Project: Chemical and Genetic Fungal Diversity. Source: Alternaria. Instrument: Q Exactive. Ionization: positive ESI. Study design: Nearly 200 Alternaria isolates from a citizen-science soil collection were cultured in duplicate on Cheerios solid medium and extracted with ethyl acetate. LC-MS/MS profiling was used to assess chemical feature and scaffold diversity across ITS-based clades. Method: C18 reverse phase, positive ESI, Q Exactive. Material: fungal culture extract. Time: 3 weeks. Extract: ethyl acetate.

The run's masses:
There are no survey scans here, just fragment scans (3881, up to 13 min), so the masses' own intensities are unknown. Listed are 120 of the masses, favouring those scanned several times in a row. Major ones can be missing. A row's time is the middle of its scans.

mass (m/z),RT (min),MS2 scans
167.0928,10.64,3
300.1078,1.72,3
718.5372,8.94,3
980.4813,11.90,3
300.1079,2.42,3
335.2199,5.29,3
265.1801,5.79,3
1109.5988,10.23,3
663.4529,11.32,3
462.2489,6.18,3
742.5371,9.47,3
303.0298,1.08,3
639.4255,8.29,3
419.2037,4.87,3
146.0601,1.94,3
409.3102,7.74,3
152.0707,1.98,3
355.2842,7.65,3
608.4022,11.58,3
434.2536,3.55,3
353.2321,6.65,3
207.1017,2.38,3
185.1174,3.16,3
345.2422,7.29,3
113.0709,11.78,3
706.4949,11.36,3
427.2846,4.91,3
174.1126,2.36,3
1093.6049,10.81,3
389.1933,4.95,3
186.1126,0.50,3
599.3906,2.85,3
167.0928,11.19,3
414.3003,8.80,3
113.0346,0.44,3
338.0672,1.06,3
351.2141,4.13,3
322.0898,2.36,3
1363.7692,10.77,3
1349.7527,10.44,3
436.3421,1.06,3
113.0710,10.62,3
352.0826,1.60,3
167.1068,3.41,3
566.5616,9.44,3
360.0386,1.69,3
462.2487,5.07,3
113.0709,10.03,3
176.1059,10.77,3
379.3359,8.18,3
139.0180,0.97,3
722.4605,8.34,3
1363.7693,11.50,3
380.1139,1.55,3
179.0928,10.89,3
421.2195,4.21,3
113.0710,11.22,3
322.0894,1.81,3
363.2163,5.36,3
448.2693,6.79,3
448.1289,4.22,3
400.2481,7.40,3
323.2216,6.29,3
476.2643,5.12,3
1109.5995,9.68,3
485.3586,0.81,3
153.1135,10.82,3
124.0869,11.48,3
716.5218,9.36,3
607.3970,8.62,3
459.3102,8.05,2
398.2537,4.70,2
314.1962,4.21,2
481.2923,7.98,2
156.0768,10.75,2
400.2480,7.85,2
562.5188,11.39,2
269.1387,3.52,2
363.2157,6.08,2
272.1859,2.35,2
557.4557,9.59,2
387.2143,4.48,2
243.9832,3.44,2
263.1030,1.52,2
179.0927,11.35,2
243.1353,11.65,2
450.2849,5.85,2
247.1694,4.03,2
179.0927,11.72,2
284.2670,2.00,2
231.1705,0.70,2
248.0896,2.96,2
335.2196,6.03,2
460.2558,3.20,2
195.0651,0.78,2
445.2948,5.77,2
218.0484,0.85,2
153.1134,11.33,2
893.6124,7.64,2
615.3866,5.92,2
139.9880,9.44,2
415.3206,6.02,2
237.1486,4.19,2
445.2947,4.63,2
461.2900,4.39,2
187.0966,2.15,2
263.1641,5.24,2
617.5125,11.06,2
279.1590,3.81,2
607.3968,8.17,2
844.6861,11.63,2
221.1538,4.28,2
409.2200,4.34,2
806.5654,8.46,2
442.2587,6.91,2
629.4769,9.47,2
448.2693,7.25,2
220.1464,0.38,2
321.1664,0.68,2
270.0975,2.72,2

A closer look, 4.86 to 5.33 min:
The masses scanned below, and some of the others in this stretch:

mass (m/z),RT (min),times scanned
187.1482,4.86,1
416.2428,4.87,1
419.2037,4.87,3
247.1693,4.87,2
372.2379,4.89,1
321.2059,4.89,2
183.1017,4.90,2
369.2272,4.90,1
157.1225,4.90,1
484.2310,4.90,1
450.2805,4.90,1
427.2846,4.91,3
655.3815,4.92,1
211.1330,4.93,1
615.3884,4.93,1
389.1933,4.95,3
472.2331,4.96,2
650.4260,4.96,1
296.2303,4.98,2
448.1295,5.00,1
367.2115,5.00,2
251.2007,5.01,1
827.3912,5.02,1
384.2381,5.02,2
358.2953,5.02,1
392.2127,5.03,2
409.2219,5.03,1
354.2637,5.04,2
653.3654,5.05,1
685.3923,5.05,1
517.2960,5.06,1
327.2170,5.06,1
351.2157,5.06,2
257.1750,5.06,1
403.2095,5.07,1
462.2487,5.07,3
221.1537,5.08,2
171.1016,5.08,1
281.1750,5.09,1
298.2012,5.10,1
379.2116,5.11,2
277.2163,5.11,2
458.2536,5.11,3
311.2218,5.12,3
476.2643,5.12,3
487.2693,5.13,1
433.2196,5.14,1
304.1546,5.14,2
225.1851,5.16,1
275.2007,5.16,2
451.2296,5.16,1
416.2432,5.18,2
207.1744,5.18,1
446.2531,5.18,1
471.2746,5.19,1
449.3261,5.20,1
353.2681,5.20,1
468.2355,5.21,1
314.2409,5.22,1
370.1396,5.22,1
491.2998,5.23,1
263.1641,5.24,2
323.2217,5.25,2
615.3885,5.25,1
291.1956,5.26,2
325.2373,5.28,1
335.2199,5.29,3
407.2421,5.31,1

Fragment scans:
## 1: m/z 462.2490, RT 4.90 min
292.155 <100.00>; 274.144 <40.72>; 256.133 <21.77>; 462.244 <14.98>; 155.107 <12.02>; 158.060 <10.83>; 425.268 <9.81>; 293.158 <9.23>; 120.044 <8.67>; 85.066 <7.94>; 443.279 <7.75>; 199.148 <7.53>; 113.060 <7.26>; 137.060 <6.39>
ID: Ion formula probably C25H36NO7+.
Peak assignments: 113.060 C6H9O2+; 120.044 C7H6NO+; 137.060 C8H9O2+; 155.107 C9H15O2+; 158.060 C10H8NO+; 199.148 C15H19+; 256.133 C16H18NO2+; 274.144 C16H20NO3+ (C9H16O4 lost); 292.155 C16H22NO4+ (C9H14O3 lost); 462.244 C25H36NO7+ (precursor)

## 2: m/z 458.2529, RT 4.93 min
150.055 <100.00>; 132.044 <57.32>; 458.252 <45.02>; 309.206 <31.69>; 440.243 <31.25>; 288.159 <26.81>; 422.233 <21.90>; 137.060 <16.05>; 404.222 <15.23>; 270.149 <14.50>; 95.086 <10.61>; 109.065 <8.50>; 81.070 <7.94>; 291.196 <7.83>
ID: Composition C26H36NO6+; not identified further.
Peak assignments: 81.070 C6H9+; 95.086 C7H11+; 109.065 C7H9O+; 132.044 C8H6NO+; 137.060 C8H9O2+; 150.055 C8H8NO2+; 270.149 C17H20NO2+ (C9H16O4 lost); 288.159 C17H22NO3+ (C9H14O3 lost); 291.196 C18H27O3+ (C8H9NO3 lost); 309.206 C18H29O4+ (C8H7NO2 lost); 404.222 C26H30NO3+ (3 H2O lost); 422.233 C26H32NO4+ (2 H2O lost); 440.243 C26H34NO5+ (H2O lost); 458.252 C26H36NO6+ (precursor)

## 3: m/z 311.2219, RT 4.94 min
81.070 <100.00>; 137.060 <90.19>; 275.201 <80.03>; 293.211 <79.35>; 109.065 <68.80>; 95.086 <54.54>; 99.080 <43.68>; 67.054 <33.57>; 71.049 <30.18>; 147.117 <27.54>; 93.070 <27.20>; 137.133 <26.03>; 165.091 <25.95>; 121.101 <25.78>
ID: Composition C18H31O4+; not identified further.
Peak assignments: 67.054 C5H7+; 71.049 C4H7O+; 81.070 C6H9+; 93.070 C7H9+; 95.086 C7H11+; 99.080 C6H11O+; 109.065 C7H9O+; 137.060 C8H9O2+ (C10H22O2 lost); 137.133 C10H17+ (C8H14O4 lost); 147.117 C11H15+ (C7H16O4 lost); 165.091 C10H13O2+ (C8H18O2 lost); 275.201 C18H27O2+ (2 H2O lost); 293.211 C18H29O3+ (H2O lost)

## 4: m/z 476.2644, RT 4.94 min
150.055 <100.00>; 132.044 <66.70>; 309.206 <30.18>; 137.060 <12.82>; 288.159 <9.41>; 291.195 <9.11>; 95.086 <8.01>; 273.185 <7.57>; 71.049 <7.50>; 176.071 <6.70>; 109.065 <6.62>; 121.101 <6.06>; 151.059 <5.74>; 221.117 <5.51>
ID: Ion formula probably C26H38NO7+. A better scan would help confirm this.
Peak assignments: 71.049 C4H7O+; 95.086 C7H11+; 109.065 C7H9O+; 137.060 C8H9O2+; 150.055 C8H8NO2+; 176.071 C10H10NO2+; 221.117 C13H17O3+; 273.185 C18H25O2+; 288.159 C17H22NO3+ (C9H16O4 lost); 291.195 C18H27O3+ (C8H11NO4 lost); 309.206 C18H29O4+ (C8H9NO3 lost)

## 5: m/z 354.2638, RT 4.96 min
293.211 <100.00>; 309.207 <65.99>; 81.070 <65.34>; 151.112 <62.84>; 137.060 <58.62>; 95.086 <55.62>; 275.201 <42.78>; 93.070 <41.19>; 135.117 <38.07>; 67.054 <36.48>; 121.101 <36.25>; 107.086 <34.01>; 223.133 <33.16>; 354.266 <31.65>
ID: Composition C20H36NO4+; not identified further.
Peak assignments: 67.054 C5H7+; 81.070 C6H9+; 93.070 C7H9+; 95.086 C7H11+; 107.086 C8H11+; 135.117 C10H15+; 137.060 C8H9O2+; 151.112 C10H15O+; 223.133 C13H19O3+ (C7H17NO lost); 275.201 C18H27O2+; 293.211 C18H29O3+ (C2H7NO lost); 309.207 C18H29O4+ (C2H7N lost); 354.266 C20H36NO4+ (precursor)

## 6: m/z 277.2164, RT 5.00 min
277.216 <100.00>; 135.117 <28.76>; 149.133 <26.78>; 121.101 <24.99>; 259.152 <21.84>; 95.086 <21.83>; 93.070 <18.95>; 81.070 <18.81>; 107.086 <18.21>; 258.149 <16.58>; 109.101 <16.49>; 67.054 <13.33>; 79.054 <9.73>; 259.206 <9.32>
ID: Composition C18H29O2+; not identified further.
Peak assignments: 67.054 C5H7+; 79.054 C6H7+ (C12H22O2 lost); 81.070 C6H9+ (C12H20O2 lost); 93.070 C7H9+ (C11H20O2 lost); 95.086 C7H11+ (C11H18O2 lost); 107.086 C8H11+ (C10H18O2 lost); 109.101 C8H13+ (C10H16O2 lost); 135.117 C10H15+ (C8H14O2 lost); 149.133 C11H17+ (C7H12O2 lost); 259.206 C18H27O+ (H2O lost); 277.216 C18H29O2+ (precursor)

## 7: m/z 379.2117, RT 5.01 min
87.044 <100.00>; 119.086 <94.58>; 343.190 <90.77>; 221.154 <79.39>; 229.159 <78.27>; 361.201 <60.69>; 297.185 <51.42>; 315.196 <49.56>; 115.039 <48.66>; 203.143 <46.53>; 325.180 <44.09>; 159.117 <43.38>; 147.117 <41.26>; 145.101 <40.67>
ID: Composition C21H31O6+; not identified further.
Chance of each structure for C21H30O6 [M+H]+: Tricycloalterfurene F, CC(=CC1CC2(C)OC3=C(CC2O1)C(=O)C(O)CC3)CCCC(C)C(=O)O 7%; Tricycloalterfurene E, CC(=CC1CC2(C)OC3=C(CC2O1)C(=O)CCC3O)CCCC(C)C(=O)O 3%; not listed 90%
Peak assignments: 87.044 C4H7O2+; 115.039 C5H7O3+; 119.086 C9H11+; 145.101 C11H13+; 147.117 C11H15+; 159.117 C12H15+; 203.143 C14H19O+ (C7H12O5 lost); 221.154 C14H21O2+ (C7H10O4 lost); 229.159 C16H21O+ (C5H10O5 lost); 297.185 C20H25O2+; 315.196 C20H27O3+ (CH2O2 + H2O lost); 325.180 C21H25O3+ (3 H2O lost); 343.190 C21H27O4+ (2 H2O lost); 361.201 C21H29O5+ (H2O lost)

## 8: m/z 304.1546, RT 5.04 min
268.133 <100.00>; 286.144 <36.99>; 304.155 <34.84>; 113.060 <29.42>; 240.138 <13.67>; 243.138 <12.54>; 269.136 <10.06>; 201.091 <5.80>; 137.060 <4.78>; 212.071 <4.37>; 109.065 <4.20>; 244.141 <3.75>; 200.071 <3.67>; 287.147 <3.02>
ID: Composition C17H22NO4+; not identified further.
Peak assignments: 109.065 C7H9O+ (C10H13NO3 lost); 113.060 C6H9O2+ (C11H13NO2 lost); 137.060 C8H9O2+ (C9H13NO2 lost); 201.091 C13H13O2+ (C4H9NO2 lost); 240.138 C16H18NO+ (CH2O2 + H2O lost); 243.138 C16H19O2+ (CH3NO2 lost); 268.133 C17H18NO2+ (2 H2O lost); 286.144 C17H20NO3+ (H2O lost); 304.155 C17H22NO4+ (precursor)

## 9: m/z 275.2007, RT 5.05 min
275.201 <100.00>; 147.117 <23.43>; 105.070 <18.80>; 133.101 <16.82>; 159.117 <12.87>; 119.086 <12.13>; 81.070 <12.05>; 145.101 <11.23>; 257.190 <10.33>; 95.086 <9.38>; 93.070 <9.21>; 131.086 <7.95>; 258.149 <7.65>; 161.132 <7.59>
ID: Composition C18H27O2+; not identified further. Likely class: Fatty Acyls.
Peak assignments: 81.070 C6H9+ (C12H18O2 lost); 93.070 C7H9+ (C11H18O2 lost); 95.086 C7H11+ (C11H16O2 lost); 105.070 C8H9+ (C10H18O2 lost); 119.086 C9H11+ (C9H16O2 lost); 131.086 C10H11+ (C8H16O2 lost); 145.101 C11H13+ (C7H14O2 lost); 147.117 C11H15+ (C7H12O2 lost); 159.117 C12H15+ (C6H12O2 lost); 161.132 C12H17+ (C6H10O2 lost); 257.190 C18H25O+ (H2O lost); 275.201 C18H27O2+ (precursor)

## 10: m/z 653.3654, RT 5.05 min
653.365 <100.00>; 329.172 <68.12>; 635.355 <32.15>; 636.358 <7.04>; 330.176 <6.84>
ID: Ion C36H54NaO9+, likely [M+Na]+ of C36H54O9; structure open.
Chance of each structure for C36H54O9 [M+Na]+: CCCC(O)CCCCCCCc1cc(O)cc(O)c1C(=O)OC(CCC)CCCCCCCc1cc(O)cc(O)c1C(=O)O 12%; not listed 88%
Peak assignments: 329.172 C18H26NaO4+; 635.355 C36H52NaO8+ (H2O lost); 653.365 C36H54NaO9+ (precursor)

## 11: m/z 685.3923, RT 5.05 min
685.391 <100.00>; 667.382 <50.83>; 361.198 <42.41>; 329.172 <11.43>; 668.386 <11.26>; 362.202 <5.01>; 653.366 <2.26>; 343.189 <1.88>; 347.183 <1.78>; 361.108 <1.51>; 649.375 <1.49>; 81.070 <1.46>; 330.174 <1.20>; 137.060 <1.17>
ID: Ion C37H58NaO10+, likely [M+Na]+ of C37H58O10; structure open.
Peak assignments: 329.172 C18H26NaO4+; 361.198 C19H30NaO5+; 653.366 C36H54NaO9+ (CH4O lost); 667.382 C37H56NaO9+ (H2O lost); 685.391 C37H58NaO10+ (precursor)

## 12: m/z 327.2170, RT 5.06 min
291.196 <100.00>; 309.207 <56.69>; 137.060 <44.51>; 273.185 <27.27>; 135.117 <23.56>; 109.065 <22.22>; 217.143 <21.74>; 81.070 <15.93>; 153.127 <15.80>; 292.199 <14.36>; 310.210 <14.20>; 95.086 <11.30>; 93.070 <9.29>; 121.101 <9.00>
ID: Composition C18H31O5+; not identified further.
Peak assignments: 81.070 C6H9+; 93.070 C7H9+; 95.086 C7H11+; 109.065 C7H9O+; 135.117 C10H15+ (C8H16O5 lost); 137.060 C8H9O2+ (C10H22O3 lost); 153.127 C10H17O+ (C8H14O4 lost); 217.143 C11H21O4+ (C7H10O lost); 273.185 C18H25O2+ (3 H2O lost); 291.196 C18H27O3+ (2 H2O lost); 309.207 C18H29O4+ (H2O lost)

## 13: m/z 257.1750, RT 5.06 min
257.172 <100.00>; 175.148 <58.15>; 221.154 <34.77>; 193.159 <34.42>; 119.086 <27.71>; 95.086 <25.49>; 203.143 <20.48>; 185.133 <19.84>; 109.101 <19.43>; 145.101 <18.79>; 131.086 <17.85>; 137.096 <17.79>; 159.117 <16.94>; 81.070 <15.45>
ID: Level 3: related to the [M+H]+ ion of Dodecanedioic acid, O=C(O)CCCCCCCCCCC(=O)O, with +C2H2 (+26.0157 Da). Likely C14H24O4, observed as [M+H]+. Most simply C2H2 more (two carbons and a double bond), position undetermined. The link is tentative.
Peak assignments: 81.070 C6H9+ (C8H16O4 lost); 95.086 C7H11+ (C7H14O4 lost); 109.101 C8H13+ (C6H12O4 lost); 119.086 C9H11+; 131.086 C10H11+; 137.096 C9H13O+ (C5H12O3 lost); 159.117 C12H15+; 175.148 C13H19+; 185.133 C14H17+; 193.159 C13H21O+ (CH2O2 + H2O lost); 203.143 C14H19O+ (3 H2O lost); 221.154 C14H21O2+ (2 H2O lost)

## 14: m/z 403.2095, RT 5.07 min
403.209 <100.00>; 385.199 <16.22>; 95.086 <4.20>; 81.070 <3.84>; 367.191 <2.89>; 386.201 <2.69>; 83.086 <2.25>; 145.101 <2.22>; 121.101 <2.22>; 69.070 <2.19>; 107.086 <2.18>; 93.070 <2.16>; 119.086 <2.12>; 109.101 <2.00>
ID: Ion C21H32NaO6+, likely [M+Na]+ of C21H32O6; structure open.
Peak assignments: 69.070 C5H9+; 81.070 C6H9+; 83.086 C6H11+; 93.070 C7H9+; 95.086 C7H11+; 107.086 C8H11+; 109.101 C8H13+; 119.086 C9H11+; 145.101 C11H13+; 385.199 C21H30NaO5+ (H2O lost); 403.209 C21H32NaO6+ (precursor)

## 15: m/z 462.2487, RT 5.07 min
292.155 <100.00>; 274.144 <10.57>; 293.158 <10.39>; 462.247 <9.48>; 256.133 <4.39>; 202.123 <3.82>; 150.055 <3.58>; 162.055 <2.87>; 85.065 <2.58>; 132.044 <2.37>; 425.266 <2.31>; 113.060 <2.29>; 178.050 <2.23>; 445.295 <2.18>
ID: Ion formula probably C25H36NO7+.
Peak assignments: 256.133 C16H18NO2+; 274.144 C16H20NO3+ (C9H16O4 lost); 292.155 C16H22NO4+ (C9H14O3 lost); 462.247 C25H36NO7+ (precursor)

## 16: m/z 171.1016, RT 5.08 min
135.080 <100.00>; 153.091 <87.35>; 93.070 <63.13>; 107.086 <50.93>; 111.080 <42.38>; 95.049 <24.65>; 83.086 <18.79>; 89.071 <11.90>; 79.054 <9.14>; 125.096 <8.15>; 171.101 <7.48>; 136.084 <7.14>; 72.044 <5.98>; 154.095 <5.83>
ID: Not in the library, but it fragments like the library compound (CC=CC(CC(=O)O)CC(=O)O) offset by -1.9793 = +CH2 -O. Likely C9H14O3, observed as [M+H]+. The formula is firmer than the structure.
Peak assignments: 79.054 C6H7+ (C3H8O3 lost); 83.086 C6H11+ (C3H4O3 lost); 93.070 C7H9+ (C2H6O3 lost); 95.049 C6H7O+ (C3H8O2 lost); 107.086 C8H11+ (CH2O2 + H2O lost); 111.080 C7H11O+ (C2H4O2 lost); 125.096 C8H13O+ (CH2O2 lost); 135.080 C9H11O+ (2 H2O lost); 153.091 C9H13O2+ (H2O lost); 171.101 C9H15O3+ (precursor)

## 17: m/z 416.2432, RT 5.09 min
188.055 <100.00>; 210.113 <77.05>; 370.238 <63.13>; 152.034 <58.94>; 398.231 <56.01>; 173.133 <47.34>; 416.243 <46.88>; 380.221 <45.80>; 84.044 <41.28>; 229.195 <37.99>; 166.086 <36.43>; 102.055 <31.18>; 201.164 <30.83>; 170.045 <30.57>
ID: Ion C24H34NO5+, likely [M+H]+ of C24H33NO5; structure open.
Peak assignments: 84.044 C4H6NO+; 102.055 C4H8NO2+; 152.034 C7H6NO3+; 166.086 C9H12NO2+; 170.045 C7H8NO4+; 173.133 C13H17+; 188.055 C7H10NO5+; 201.164 C15H21+; 210.113 C11H16NO3+; 229.195 C17H25+ (C7H9NO5 lost); 370.238 C23H32NO3+ (CH2O2 lost); 380.221 C24H30NO3+ (2 H2O lost); 416.243 C24H34NO5+ (precursor)

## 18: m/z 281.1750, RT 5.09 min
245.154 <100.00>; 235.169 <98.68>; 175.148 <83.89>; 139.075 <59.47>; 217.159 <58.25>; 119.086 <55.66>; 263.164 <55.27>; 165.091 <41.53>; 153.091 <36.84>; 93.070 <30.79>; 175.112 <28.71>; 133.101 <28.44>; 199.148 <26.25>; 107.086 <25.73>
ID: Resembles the [M+H]+ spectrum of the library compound (C=CC1(C)CC(O)C2(CCC3C(C)(C(=O)O)CCCC3(C)C2=O)C1, m/z 335.2217); the precursor differs by -C4H6. Likely C16H24O4, observed as [M+H]+. The link is tentative.
Peak assignments: 93.070 C7H9+ (C9H16O4 lost); 107.086 C8H11+ (C8H14O4 lost); 119.086 C9H11+ (C7H14O4 lost); 139.075 C8H11O2+ (C8H14O2 lost); 153.091 C9H13O2+ (C7H12O2 lost); 165.091 C10H13O2+ (C6H12O2 lost); 175.148 C13H19+ (C3H6O4 lost); 199.148 C15H19+; 217.159 C15H21O+ (CH2O2 + H2O lost); 235.169 C15H23O2+ (CH2O2 lost); 245.154 C16H21O2+ (2 H2O lost); 263.164 C16H23O3+ (H2O lost)

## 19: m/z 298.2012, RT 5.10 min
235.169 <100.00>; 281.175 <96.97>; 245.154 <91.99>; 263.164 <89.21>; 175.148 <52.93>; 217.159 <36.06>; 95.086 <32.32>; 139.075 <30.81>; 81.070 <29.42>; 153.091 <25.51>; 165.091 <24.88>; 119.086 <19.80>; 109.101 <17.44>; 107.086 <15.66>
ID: Appears at about the same time as scan 18, and the two masses fit one molecule, C16H24O4, as [M+H]+ there and [M+NH4]+ here. The ion is then C16H28NO4+.
Peak assignments: 81.070 C6H9+; 95.086 C7H11+; 107.086 C8H11+ (C8H17NO4 lost); 109.101 C8H13+ (C8H15NO4 lost); 119.086 C9H11+ (C7H17NO4 lost); 139.075 C8H11O2+ (C8H17NO2 lost); 153.091 C9H13O2+ (C7H15NO2 lost); 165.091 C10H13O2+ (C6H15NO2 lost); 175.148 C13H19+ (C3H9NO4 lost); 217.159 C15H21O+; 235.169 C15H23O2+ (CH5NO2 lost); 245.154 C16H21O2+ (2 H2O + NH3 lost); 263.164 C16H23O3+ (H2O + NH3 lost); 281.175 C16H25O4+ (NH3 lost)

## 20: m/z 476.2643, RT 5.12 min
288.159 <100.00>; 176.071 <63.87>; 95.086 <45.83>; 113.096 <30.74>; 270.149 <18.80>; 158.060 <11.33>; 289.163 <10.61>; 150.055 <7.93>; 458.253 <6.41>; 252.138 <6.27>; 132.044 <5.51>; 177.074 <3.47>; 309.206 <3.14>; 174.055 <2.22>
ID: Ion C26H38NO7+, likely [M+H]+ of C26H37NO7; structure open.
Peak assignments: 95.086 C7H11+; 113.096 C7H13O+; 132.044 C8H6NO+; 150.055 C8H8NO2+; 158.060 C10H8NO+; 176.071 C10H10NO2+; 252.138 C17H18NO+; 270.149 C17H20NO2+; 288.159 C17H22NO3+ (C9H16O4 lost); 458.253 C26H36NO6+ (H2O lost)

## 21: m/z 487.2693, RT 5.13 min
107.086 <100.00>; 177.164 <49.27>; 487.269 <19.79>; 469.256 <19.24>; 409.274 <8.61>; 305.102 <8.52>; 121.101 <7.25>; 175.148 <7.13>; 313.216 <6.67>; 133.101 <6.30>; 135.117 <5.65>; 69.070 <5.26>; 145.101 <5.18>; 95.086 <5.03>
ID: Ion formula probably C28H39O7+.
Peak assignments: 69.070 C5H9+; 95.086 C7H11+; 107.086 C8H11+; 135.117 C10H15+; 145.101 C11H13+; 175.148 C13H19+; 177.164 C13H21+; 305.102 C16H17O6+ (C12H22O lost); 313.216 C21H29O2+ (C7H10O5 lost); 409.274 C27H37O3+ (CH2O4 lost); 487.269 C28H39O7+ (precursor)

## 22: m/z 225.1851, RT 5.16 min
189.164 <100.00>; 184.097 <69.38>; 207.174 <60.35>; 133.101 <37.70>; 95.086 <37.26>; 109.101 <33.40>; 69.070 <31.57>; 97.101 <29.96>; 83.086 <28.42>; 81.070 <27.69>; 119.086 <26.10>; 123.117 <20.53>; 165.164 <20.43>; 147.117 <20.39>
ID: Composition C14H25O2+; not identified further.
Peak assignments: 69.070 C5H9+ (C9H16O2 lost); 81.070 C6H9+ (C8H16O2 lost); 83.086 C6H11+ (C8H14O2 lost); 95.086 C7H11+ (C7H14O2 lost); 97.101 C7H13+ (C7H12O2 lost); 109.101 C8H13+ (C6H12O2 lost); 119.086 C9H11+; 123.117 C9H15+ (C5H10O2 lost); 147.117 C11H15+; 165.164 C12H21+ (C2H4O2 lost); 189.164 C14H21+ (2 H2O lost); 207.174 C14H23O+ (H2O lost)

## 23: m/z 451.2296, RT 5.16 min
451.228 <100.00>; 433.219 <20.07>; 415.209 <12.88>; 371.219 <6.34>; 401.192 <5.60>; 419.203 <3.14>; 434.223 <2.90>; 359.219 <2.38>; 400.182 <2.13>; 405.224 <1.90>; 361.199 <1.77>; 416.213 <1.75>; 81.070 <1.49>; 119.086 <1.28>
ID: Ion C22H36NaO8+, likely [M+Na]+ of C22H36O8; structure open.
Peak assignments: 81.070 C6H9+; 119.086 C9H11+; 359.219 C20H32NaO4+ (C2H4O4 lost); 361.199 C19H30NaO5+ (C3H6O3 lost); 371.219 C21H32NaO4+ (CH4O4 lost); 405.224 C21H34NaO6+ (CH2O2 lost); 419.203 C21H32NaO7+ (CH4O lost); 433.219 C22H34NaO7+ (H2O lost); 451.228 C22H36NaO8+ (precursor)

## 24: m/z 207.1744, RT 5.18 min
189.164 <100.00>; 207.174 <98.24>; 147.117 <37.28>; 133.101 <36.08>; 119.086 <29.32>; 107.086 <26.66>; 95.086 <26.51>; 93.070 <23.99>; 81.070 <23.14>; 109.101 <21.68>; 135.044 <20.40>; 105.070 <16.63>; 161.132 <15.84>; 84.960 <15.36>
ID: Composition C14H23O+; not identified further.
Peak assignments: 81.070 C6H9+ (C8H14O lost); 93.070 C7H9+ (C7H14O lost); 95.086 C7H11+ (C7H12O lost); 105.070 C8H9+ (C6H14O lost); 107.086 C8H11+ (C6H12O lost); 109.101 C8H13+ (C6H10O lost); 119.086 C9H11+ (C5H12O lost); 147.117 C11H15+ (C3H8O lost); 161.132 C12H17+ (C2H6O lost); 189.164 C14H21+ (H2O lost); 207.174 C14H23O+ (precursor)

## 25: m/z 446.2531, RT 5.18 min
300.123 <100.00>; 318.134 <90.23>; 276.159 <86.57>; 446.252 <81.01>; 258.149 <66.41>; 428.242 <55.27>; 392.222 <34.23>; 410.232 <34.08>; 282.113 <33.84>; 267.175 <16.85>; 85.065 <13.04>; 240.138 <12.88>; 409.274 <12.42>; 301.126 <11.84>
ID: Ion formula probably C25H36NO6+.
Peak assignments: 85.065 C5H9O+; 240.138 C16H18NO+; 258.149 C16H20NO2+ (C9H16O4 lost); 267.175 C19H23O+ (C6H13NO5 lost); 276.159 C16H22NO3+ (C9H14O3 lost); 300.123 C17H18NO4+ (C8H18O2 lost); 318.134 C17H20NO5+ (C8H16O lost); 392.222 C25H30NO3+ (3 H2O lost); 410.232 C25H32NO4+ (2 H2O lost); 428.242 C25H34NO5+ (H2O lost); 446.252 C25H36NO6+ (precursor)

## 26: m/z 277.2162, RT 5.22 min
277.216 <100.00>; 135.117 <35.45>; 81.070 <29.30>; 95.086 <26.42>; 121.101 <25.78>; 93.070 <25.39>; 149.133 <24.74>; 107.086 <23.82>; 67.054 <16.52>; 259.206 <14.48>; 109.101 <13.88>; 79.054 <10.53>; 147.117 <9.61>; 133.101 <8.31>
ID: Composition C18H29O2+; not identified further. Likely class: Fatty Acyls.
Peak assignments: 67.054 C5H7+; 79.054 C6H7+ (C12H22O2 lost); 81.070 C6H9+ (C12H20O2 lost); 93.070 C7H9+ (C11H20O2 lost); 95.086 C7H11+ (C11H18O2 lost); 107.086 C8H11+ (C10H18O2 lost); 109.101 C8H13+ (C10H16O2 lost); 135.117 C10H15+ (C8H14O2 lost); 147.117 C11H15+ (C7H14O2 lost); 149.133 C11H17+ (C7H12O2 lost); 259.206 C18H27O+ (H2O lost); 277.216 C18H29O2+ (precursor)

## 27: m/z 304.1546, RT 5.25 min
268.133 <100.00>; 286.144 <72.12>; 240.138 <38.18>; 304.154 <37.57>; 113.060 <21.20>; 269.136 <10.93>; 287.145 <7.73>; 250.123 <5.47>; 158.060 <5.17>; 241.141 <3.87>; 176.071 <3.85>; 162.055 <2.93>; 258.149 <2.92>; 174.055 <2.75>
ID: Composition C17H22NO4+; not identified further.
Peak assignments: 113.060 C6H9O2+ (C11H13NO2 lost); 158.060 C10H8NO+ (C7H14O3 lost); 240.138 C16H18NO+ (CH2O2 + H2O lost); 250.123 C17H16NO+ (3 H2O lost); 268.133 C17H18NO2+ (2 H2O lost); 286.144 C17H20NO3+ (H2O lost); 304.154 C17H22NO4+ (precursor)

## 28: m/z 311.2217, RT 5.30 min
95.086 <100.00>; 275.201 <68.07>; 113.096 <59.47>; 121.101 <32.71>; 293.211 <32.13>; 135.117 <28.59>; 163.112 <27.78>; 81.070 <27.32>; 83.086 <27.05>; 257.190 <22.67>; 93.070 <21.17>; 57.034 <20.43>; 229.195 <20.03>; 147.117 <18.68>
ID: Composition C18H31O4+; not identified further. Likely class: Fatty Acyls.
Peak assignments: 57.034 C3H5O+; 81.070 C6H9+; 83.086 C6H11+; 93.070 C7H9+; 95.086 C7H11+; 113.096 C7H13O+ (C11H18O3 lost); 135.117 C10H15+ (C8H16O4 lost); 147.117 C11H15+ (C7H16O4 lost); 163.112 C11H15O+ (C7H16O3 lost); 229.195 C17H25+; 257.190 C18H25O+ (3 H2O lost); 275.201 C18H27O2+ (2 H2O lost); 293.211 C18H29O3+ (H2O lost)

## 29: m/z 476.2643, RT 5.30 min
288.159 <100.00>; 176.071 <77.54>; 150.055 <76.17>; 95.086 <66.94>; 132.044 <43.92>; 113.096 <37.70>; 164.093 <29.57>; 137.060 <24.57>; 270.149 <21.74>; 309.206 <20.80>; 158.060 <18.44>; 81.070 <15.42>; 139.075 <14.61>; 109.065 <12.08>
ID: Ion C26H38NO7+, likely [M+H]+ of C26H37NO7; structure open.
Peak assignments: 81.070 C6H9+; 95.086 C7H11+; 109.065 C7H9O+; 113.096 C7H13O+; 132.044 C8H6NO+; 137.060 C8H9O2+; 139.075 C8H11O2+; 150.055 C8H8NO2+; 158.060 C10H8NO+; 176.071 C10H10NO2+; 270.149 C17H20NO2+; 288.159 C17H22NO3+ (C9H16O4 lost); 309.206 C18H29O4+ (C8H9NO3 lost)

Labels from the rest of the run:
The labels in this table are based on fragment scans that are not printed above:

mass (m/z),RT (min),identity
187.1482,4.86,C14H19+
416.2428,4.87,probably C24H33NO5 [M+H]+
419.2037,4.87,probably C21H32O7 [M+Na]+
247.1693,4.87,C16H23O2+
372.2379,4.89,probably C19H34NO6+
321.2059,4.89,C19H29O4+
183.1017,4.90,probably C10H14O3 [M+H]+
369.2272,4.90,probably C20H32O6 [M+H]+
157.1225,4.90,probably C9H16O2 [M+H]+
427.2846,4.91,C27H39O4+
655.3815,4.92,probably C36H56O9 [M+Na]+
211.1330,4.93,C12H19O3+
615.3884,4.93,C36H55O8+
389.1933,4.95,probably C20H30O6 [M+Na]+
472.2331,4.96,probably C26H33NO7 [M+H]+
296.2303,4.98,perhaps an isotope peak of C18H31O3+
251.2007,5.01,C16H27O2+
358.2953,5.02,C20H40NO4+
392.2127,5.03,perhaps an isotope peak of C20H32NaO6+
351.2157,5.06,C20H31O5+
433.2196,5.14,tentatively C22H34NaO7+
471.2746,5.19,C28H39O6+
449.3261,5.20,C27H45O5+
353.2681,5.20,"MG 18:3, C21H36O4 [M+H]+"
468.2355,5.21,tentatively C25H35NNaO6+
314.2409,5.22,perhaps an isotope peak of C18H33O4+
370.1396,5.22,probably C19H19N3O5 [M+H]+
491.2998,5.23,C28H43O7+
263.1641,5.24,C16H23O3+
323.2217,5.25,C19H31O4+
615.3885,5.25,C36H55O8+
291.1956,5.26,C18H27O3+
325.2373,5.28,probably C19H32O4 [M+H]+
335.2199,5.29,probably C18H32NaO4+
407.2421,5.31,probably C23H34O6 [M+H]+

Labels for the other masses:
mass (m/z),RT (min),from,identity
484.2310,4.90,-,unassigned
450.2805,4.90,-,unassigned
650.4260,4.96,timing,probably [M+NH4]+ of the molecule that gives 655.3815 (C36H56O9)
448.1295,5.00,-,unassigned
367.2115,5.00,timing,probably [M+H]+ of the molecule that gives 389.1933 (C20H30O6)
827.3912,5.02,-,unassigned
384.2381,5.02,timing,probably [M+NH4]+ of the molecule that gives 389.1933 (C20H30O6)
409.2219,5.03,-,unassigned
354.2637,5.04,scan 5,C20H36NO4+
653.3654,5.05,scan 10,probably C36H54O9 [M+Na]+
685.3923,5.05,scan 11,probably C37H58O10 [M+Na]+
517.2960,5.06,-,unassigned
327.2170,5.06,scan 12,C18H31O5+
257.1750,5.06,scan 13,probably C14H24O4 [M+H]+
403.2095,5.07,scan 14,probably C21H32O6 [M+Na]+
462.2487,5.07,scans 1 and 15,tentatively C25H36NO7+
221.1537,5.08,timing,probably [M+H-2H2O]+ of the molecule that gives 257.1750 (C14H24O4)
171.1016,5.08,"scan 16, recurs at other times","probably C9H14O3 [M+H]+ (perhaps background, or a peak's tail)"
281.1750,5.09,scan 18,probably C16H24O4 [M+H]+
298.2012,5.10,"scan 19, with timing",probably [M+NH4]+ of the molecule that gives 281.1750 (C16H24O4)
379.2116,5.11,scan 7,C21H31O6+
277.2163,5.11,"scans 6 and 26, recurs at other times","C18H29O2+ (perhaps background, or a peak's tail)"
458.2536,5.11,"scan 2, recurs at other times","C26H36NO6+ (perhaps background, or a peak's tail)"
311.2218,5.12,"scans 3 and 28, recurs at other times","C18H31O4+ (perhaps background, or a peak's tail)"
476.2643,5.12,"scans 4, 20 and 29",probably C26H37NO7 [M+H]+
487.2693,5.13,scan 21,tentatively C28H39O7+
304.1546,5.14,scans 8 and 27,C17H22NO4+
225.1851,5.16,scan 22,C14H25O2+
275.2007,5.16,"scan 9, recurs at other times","C18H27O2+ (perhaps background, or a peak's tail)"
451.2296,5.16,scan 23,probably C22H36O8 [M+Na]+
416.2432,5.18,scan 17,probably C24H33NO5 [M+H]+
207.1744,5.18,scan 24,C14H23O+
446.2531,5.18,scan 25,tentatively C25H36NO6+

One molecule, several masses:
- At 4.92 min, 2 masses probably come from one molecule, C36H56O9: 655.3815 [M+Na]+ and 650.4260 [M+NH4]+.
- At 4.95 min, 3 masses probably come from one molecule, C20H30O6: 389.1933 [M+Na]+, 367.2115 [M+H]+ and 384.2381 [M+NH4]+.
- At 5.06 min, 2 masses probably come from one molecule, C14H24O4: 257.1750 [M+H]+ and 221.1537 [M+H-2H2O]+.
- At 5.09 min, 2 masses probably come from one molecule, C16H24O4: 281.1750 [M+H]+ and 298.2012 [M+NH4]+.